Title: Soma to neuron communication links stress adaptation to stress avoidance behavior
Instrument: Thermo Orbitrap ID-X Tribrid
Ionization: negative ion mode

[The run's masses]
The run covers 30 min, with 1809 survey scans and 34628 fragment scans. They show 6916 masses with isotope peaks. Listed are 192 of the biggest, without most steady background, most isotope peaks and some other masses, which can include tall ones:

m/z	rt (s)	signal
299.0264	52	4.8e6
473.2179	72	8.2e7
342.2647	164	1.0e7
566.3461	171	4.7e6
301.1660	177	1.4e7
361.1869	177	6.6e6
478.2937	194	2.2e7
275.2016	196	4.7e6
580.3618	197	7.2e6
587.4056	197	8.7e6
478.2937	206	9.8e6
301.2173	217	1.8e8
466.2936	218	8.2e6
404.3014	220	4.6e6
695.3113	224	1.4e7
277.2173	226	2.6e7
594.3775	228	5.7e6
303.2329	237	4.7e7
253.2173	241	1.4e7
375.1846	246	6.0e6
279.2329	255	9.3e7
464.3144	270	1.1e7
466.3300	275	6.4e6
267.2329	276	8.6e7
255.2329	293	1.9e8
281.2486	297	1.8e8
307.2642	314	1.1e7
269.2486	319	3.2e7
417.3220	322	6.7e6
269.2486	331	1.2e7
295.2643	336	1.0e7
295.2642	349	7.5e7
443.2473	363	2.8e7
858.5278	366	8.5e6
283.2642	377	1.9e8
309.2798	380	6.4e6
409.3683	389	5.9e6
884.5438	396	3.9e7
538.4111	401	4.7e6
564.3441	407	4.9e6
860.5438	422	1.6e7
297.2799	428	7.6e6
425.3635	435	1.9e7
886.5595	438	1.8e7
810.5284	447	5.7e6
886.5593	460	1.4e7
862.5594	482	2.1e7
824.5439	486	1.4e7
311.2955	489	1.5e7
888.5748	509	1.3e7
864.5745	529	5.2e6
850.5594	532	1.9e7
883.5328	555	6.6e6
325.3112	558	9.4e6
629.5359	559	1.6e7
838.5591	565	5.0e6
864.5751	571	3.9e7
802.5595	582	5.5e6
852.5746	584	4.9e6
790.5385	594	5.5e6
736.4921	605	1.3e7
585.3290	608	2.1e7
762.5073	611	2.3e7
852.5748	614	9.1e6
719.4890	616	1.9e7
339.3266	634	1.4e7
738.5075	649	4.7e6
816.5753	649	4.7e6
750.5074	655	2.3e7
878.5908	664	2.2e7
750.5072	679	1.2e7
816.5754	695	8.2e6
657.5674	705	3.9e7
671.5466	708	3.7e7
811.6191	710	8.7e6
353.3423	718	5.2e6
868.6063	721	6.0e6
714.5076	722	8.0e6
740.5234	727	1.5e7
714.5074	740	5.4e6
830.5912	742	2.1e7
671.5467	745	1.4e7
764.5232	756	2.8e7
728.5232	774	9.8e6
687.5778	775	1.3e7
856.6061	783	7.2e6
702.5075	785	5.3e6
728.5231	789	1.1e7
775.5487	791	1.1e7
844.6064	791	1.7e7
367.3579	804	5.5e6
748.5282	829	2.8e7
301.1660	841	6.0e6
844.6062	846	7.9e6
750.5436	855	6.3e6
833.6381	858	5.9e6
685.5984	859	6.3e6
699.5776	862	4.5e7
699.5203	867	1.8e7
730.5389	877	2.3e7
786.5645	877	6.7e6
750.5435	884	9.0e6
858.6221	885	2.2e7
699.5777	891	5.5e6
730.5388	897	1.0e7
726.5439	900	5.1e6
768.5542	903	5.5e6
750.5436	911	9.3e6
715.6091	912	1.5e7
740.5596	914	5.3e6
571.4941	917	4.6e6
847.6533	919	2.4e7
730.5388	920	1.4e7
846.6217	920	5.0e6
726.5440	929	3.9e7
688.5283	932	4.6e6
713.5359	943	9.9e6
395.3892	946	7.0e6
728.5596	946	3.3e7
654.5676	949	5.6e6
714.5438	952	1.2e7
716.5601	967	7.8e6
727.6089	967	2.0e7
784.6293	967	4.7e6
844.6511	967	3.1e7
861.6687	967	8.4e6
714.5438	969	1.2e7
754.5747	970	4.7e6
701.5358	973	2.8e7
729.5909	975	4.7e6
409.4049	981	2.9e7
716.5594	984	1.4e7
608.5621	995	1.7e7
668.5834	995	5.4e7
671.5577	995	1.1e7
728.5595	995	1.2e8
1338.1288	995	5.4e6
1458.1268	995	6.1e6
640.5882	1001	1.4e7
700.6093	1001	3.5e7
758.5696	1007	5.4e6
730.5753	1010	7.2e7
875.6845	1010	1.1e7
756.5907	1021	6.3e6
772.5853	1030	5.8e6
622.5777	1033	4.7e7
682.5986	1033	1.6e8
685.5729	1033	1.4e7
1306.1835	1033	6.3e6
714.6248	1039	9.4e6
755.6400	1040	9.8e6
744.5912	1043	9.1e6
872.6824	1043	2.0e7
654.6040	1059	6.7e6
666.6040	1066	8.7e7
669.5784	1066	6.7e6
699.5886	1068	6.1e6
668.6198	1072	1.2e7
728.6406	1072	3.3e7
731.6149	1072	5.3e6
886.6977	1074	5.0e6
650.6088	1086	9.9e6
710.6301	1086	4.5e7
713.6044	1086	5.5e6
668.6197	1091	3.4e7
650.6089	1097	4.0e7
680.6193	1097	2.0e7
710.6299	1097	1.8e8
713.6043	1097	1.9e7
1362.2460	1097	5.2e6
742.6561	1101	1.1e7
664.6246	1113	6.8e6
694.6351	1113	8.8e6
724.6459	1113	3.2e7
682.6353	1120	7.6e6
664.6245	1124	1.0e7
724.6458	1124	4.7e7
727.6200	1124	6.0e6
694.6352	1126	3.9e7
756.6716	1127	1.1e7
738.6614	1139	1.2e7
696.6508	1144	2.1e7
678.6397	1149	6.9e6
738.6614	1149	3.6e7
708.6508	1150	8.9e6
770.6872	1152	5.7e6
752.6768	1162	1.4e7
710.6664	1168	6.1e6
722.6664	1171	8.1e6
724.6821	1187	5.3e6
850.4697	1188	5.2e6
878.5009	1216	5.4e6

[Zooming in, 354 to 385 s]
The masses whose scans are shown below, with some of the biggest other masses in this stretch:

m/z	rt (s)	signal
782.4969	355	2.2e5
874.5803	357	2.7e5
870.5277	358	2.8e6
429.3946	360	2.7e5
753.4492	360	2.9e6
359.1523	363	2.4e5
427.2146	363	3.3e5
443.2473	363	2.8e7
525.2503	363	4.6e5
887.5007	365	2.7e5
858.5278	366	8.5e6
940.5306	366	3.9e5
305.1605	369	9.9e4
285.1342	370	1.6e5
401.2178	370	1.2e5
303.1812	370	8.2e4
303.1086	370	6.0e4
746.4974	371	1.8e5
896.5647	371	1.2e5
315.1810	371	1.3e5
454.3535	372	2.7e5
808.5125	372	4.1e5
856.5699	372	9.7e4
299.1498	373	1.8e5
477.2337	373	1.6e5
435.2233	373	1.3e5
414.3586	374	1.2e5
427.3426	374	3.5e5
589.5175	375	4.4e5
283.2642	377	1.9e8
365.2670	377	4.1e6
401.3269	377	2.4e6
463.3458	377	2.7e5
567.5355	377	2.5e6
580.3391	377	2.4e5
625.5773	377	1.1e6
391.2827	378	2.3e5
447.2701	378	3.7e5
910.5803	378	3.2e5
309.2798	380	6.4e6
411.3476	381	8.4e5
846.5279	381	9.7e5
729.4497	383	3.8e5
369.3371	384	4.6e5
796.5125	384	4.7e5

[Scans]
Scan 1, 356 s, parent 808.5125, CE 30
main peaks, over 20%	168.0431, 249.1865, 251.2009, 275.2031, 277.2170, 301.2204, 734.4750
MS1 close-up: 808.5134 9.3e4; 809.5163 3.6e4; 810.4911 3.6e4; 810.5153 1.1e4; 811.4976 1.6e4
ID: PC 34:6, C42H72NO8P, [M+CH3COO]-; phosphatidylcholine by its class-specific fragments. Only the total of carbons and double bonds is known.
Peak assignments: 168.0431 = C4H11NO4P- | 249.1865 = C16H25O2- | 251.2009 = C16H27O2- | 277.2170 = C18H29O2- | 734.4750 = C41H69NO8P- (C3H6O2 lost)

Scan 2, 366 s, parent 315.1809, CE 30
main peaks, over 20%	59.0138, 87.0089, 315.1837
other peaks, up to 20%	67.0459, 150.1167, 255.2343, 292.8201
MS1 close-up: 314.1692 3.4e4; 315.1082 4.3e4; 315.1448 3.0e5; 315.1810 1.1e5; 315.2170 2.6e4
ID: Best ion formula, uncertain: C16H27O6-. Confidence 0.66. The spectrum may be mixed.
Peak assignments: 59.0138 = C2H3O2- | 87.0089 = C3H3O3- | 315.1837 = precursor

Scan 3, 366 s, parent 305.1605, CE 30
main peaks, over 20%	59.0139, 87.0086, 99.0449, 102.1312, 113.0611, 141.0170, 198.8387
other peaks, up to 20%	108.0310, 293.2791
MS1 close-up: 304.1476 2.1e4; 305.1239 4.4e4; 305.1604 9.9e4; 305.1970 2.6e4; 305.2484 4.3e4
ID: Best ion formula, uncertain: C14H25O7-. Confidence 0.60. The spectrum may be mixed.
Peak assignments: 59.0139 = C2H3O2- | 87.0086 = C3H3O3- | 99.0449 = C5H7O2- | 113.0611 = C6H9O2-

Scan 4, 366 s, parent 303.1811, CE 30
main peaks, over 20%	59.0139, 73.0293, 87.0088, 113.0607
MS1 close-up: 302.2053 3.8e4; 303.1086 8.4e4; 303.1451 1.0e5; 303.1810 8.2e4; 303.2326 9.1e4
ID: Best ion formula, uncertain: C15H27O6-. Confidence 0.71. The spectrum may be mixed.
Peak assignments: 59.0139 = C2H3O2- | 73.0293 = C3H5O2- | 87.0088 = C3H3O3- | 113.0607 = C6H9O2-

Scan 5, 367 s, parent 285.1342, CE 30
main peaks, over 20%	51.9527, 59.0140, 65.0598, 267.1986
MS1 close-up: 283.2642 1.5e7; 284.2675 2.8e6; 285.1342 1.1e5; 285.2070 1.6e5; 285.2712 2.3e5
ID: Best ion formula, uncertain: C14H21O6-. The spectrum may be mixed.

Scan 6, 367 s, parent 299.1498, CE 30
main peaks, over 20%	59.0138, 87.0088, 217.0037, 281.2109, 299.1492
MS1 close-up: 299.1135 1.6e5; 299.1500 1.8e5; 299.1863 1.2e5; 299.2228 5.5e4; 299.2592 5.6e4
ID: Best ion formula, uncertain: C15H23O6-. A better scan would help confirm this. Confidence 0.83. The spectrum may be mixed.
Peak assignments: 59.0138 = C2H3O2- | 87.0088 = C3H3O3- | 299.1492 = precursor

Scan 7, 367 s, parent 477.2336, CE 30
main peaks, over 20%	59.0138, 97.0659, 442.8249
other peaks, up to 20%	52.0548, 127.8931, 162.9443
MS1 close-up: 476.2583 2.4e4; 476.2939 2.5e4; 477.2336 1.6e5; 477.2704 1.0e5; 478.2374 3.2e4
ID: Ion formula C22H37O11-; adduct and structure open. A better scan would help confirm this. Confidence 0.91.
Peak assignments: 59.0138 = C2H3O2- | 97.0659 = C6H9O-

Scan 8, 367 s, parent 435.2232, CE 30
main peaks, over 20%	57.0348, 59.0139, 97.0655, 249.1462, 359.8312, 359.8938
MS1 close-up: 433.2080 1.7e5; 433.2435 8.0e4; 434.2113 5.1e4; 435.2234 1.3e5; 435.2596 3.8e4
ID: Best ion formula, uncertain: C20H35O10-. Confidence 0.50.
Peak assignments: 57.0348 = C3H5O- | 59.0139 = C2H3O2- | 97.0655 = C6H9O-

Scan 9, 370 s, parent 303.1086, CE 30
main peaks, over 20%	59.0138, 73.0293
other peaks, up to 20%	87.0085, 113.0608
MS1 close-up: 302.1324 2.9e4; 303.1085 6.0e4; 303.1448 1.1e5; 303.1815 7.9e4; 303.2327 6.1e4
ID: Ion formula C13H19O8-; adduct and structure open. Confidence 0.99.
Peak assignments: 59.0138 = C2H3O2- | 73.0293 = C3H5O2- | 87.0085 = C3H3O3- | 113.0608 = C6H9O2-

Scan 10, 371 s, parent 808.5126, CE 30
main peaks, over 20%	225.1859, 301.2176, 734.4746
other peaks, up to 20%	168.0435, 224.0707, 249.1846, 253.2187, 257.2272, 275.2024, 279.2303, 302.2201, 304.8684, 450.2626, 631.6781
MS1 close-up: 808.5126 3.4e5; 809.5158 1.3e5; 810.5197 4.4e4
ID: phosphatidylcholine; PC 14:1_20:5; C42H72NO8P; [M+CH3COO]-.
Peak assignments: 168.0435 = C4H11NO4P- | 225.1859 = C14H25O2- | 257.2272 = C19H29- | 275.2024 = C18H27O2- | 301.2176 = C20H29O2- | 450.2626 = C21H41NO7P- | 734.4746 = C41H69NO8P- (C3H6O2 lost)

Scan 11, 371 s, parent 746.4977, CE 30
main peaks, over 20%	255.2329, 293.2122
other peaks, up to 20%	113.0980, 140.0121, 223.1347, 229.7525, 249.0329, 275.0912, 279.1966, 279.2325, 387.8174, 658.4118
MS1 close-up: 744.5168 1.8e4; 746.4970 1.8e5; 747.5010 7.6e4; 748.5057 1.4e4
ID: Lipid PE 34:2;O2 (C39H74NO10P, [M-H]-); chains and positions are not fixed. Confidence 0.97.
Peak assignments: 113.0980 = C7H13O- | 140.0121 = C2H7NO4P- | 223.1347 = C13H19O3- | 249.0329 = C12H10O4P- | 255.2329 = C16H31O2- | 275.0912 = C8H20O8P- | 279.1966 = C17H27O3- | 279.2325 = C18H31O2- | 293.2122 = C18H29O3-

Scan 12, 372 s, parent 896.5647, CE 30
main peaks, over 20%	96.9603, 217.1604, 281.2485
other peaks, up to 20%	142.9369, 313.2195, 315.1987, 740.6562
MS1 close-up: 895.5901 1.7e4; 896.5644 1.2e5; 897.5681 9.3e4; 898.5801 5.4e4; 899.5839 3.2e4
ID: Best ion formula, uncertain: C46H84NNaO12P-. Another ion of the same compound would help confirm this. Confidence 0.58.
Peak assignments: 217.1604 = C15H21O- | 281.2485 = C18H33O2- | 315.1987 = C23H25N-•

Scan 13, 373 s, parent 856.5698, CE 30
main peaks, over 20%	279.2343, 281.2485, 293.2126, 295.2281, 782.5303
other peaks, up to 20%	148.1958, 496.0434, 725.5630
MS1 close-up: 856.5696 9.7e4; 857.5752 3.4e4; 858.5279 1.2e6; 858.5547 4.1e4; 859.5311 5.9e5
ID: Lipid PC 36:4;O (C44H80NO9P, [M+CH3COO]-); chains and positions are not fixed. Confidence 0.93.
Peak assignments: 281.2485 = C18H33O2- | 293.2126 = C18H29O3- | 295.2281 = C18H31O3-

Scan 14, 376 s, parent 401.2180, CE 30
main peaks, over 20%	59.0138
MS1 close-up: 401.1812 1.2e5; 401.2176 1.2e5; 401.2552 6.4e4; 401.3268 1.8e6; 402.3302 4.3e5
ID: Ion formula C20H33O8-; adduct and structure open. Confidence 1.00.
Peak assignments: 59.0138 = C2H3O2-

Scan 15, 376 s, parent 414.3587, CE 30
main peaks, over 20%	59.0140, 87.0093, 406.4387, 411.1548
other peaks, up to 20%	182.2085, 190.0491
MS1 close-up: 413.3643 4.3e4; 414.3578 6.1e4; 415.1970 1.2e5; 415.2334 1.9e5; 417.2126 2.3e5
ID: Best ion formula, uncertain: C24H48NO4-. A better scan would help confirm this. Confidence 0.71.
Peak assignments: 59.0140 = C2H3O2- | 87.0093 = C3H3O3-

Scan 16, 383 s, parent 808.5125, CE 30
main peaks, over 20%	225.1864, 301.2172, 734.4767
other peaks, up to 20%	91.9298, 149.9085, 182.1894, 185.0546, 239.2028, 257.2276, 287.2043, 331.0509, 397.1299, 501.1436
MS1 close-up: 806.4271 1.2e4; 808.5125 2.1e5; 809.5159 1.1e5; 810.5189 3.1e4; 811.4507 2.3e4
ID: Lipid: PC 14:1_20:5 (C42H72NO8P, [M+CH3COO]-).
Peak assignments: 225.1864 = C14H25O2- | 257.2276 = C19H29- | 301.2172 = C20H29O2- | 397.1299 = C22H21O7- | 734.4767 = C41H69NO8P- (C3H6O2 lost)

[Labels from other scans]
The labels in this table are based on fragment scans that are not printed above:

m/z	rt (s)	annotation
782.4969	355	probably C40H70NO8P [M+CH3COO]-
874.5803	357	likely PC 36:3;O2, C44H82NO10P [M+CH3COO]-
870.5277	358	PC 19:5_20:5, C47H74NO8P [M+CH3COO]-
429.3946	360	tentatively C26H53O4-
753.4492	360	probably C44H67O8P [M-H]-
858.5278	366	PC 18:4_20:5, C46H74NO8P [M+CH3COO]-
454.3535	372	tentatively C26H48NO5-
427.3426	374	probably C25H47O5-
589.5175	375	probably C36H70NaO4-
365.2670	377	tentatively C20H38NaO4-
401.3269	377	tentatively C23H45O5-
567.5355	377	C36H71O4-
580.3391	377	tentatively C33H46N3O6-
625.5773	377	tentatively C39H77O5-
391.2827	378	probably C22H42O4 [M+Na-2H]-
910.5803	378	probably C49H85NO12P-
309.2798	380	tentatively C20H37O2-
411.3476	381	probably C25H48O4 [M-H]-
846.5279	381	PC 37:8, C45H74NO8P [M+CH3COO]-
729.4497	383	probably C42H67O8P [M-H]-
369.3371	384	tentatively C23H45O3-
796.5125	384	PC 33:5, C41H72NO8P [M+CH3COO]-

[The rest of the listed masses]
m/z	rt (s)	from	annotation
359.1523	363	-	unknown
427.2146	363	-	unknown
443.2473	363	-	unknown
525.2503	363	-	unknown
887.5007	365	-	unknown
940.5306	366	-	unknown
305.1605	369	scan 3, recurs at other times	tentatively C14H25O7- (the spectrum may be mixed) (perhaps background, or a peak's tail)
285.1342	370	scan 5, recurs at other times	tentatively C14H21O6- (the spectrum may be mixed) (perhaps background, or a peak's tail)
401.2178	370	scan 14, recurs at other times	C20H33O8- (perhaps background, or a peak's tail)
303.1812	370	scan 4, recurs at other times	tentatively C15H27O6- (the spectrum may be mixed) (perhaps background, or a peak's tail)
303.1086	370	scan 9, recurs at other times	C13H19O8- (perhaps background, or a peak's tail)
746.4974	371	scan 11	PE 34:2;O2, C39H74NO10P [M-H]-
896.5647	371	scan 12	tentatively C46H84NNaO12P-
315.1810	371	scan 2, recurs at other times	tentatively C16H27O6- (the spectrum may be mixed) (perhaps background, or a peak's tail)
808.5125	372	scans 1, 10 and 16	PC 34:6, C42H72NO8P [M+CH3COO]-
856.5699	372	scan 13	PC 36:4;O, C44H80NO9P [M+CH3COO]-
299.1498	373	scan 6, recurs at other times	tentatively C15H23O6- (the spectrum may be mixed) (perhaps background, or a peak's tail)
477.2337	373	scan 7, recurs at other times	probably C22H37O11- (perhaps background, or a peak's tail)
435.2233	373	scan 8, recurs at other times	tentatively C20H35O10- (perhaps background, or a peak's tail)
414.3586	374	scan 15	tentatively C24H48NO4-
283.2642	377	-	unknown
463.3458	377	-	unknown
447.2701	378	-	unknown